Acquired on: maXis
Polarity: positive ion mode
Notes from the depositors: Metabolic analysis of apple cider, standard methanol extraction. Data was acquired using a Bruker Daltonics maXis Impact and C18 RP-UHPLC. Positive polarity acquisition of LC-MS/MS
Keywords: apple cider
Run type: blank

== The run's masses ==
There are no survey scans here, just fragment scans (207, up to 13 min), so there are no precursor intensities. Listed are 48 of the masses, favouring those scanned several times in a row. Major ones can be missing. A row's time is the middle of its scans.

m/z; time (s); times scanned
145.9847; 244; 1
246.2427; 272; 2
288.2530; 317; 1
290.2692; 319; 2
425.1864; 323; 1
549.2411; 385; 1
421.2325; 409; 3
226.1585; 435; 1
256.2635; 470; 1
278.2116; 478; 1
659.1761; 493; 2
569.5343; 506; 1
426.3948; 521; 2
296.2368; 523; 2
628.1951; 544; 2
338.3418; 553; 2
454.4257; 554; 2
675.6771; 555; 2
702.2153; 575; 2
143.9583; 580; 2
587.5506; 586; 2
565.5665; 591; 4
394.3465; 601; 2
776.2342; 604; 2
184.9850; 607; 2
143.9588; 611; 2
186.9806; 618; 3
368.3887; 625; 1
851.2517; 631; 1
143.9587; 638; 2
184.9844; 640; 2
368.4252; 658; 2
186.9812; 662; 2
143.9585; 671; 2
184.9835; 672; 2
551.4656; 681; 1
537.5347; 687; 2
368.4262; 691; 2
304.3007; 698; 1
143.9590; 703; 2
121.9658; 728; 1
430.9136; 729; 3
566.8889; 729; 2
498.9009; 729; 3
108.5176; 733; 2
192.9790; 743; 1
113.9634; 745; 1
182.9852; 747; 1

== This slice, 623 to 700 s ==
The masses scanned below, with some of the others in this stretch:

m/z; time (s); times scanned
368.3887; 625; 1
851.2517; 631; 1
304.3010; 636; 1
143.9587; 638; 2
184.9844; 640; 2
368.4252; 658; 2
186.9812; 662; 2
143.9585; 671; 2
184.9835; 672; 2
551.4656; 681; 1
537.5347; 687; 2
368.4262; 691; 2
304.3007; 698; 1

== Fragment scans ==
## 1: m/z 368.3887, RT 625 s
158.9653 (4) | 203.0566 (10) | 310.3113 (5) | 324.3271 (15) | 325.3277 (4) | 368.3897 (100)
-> Ion formula C24H50NO+; adduct and structure open. Estimated probability 1.00.
Peak assignments:
- 368.3897 C24H50NO+ (precursor)
- 324.3271 C21H42NO+ (loss of C3H8)
- 310.3113 C20H40NO+ (loss of C4H10)

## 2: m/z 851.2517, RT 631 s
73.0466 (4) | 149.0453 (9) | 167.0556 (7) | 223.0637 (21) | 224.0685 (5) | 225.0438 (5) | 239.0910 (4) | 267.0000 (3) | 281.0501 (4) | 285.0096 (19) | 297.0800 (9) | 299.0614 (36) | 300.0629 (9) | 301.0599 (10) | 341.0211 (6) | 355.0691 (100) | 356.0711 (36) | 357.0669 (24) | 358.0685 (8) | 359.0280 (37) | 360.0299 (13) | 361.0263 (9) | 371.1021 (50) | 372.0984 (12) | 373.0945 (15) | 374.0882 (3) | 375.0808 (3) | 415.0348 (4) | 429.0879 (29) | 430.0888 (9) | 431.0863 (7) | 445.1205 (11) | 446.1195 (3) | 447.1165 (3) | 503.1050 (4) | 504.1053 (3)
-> Likely siloxane background ion. Estimated probability 0.95.

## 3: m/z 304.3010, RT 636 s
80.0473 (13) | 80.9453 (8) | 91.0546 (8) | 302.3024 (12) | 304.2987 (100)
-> Best ion formula, uncertain: C21H38N+.

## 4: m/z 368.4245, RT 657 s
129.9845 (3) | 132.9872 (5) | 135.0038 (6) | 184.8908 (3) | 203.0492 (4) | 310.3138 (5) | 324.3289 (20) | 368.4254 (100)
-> Best ion formula, uncertain: C25H54N+.

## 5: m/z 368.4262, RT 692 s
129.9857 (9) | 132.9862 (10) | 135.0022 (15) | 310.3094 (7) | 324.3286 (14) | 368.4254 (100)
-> Best ion formula, uncertain: C25H54N+.

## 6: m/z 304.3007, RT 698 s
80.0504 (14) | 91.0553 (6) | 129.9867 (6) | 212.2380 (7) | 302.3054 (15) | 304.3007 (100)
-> Ion formula C21H38N+; adduct and structure open. Estimated probability 0.93.
Peak assignments:
- 304.3007 C21H38N+ (precursor)
- 212.2380 C14H30N+ (loss of C7H8)
- 91.0553 C7H7+
- 80.0504 C5H6N+

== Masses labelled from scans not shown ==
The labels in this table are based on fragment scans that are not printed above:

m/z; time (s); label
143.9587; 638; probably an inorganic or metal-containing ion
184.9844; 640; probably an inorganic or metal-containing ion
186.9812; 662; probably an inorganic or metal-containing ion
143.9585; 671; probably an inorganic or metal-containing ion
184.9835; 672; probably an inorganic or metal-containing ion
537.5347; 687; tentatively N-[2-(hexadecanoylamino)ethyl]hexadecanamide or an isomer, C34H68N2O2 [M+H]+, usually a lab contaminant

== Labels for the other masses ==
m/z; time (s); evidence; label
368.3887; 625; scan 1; C24H50NO+
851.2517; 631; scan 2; probably a siloxane background ion
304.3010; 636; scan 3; tentatively C21H38N+
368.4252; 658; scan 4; tentatively C25H54N+
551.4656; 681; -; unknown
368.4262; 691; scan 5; tentatively C25H54N+
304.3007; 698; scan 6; C21H38N+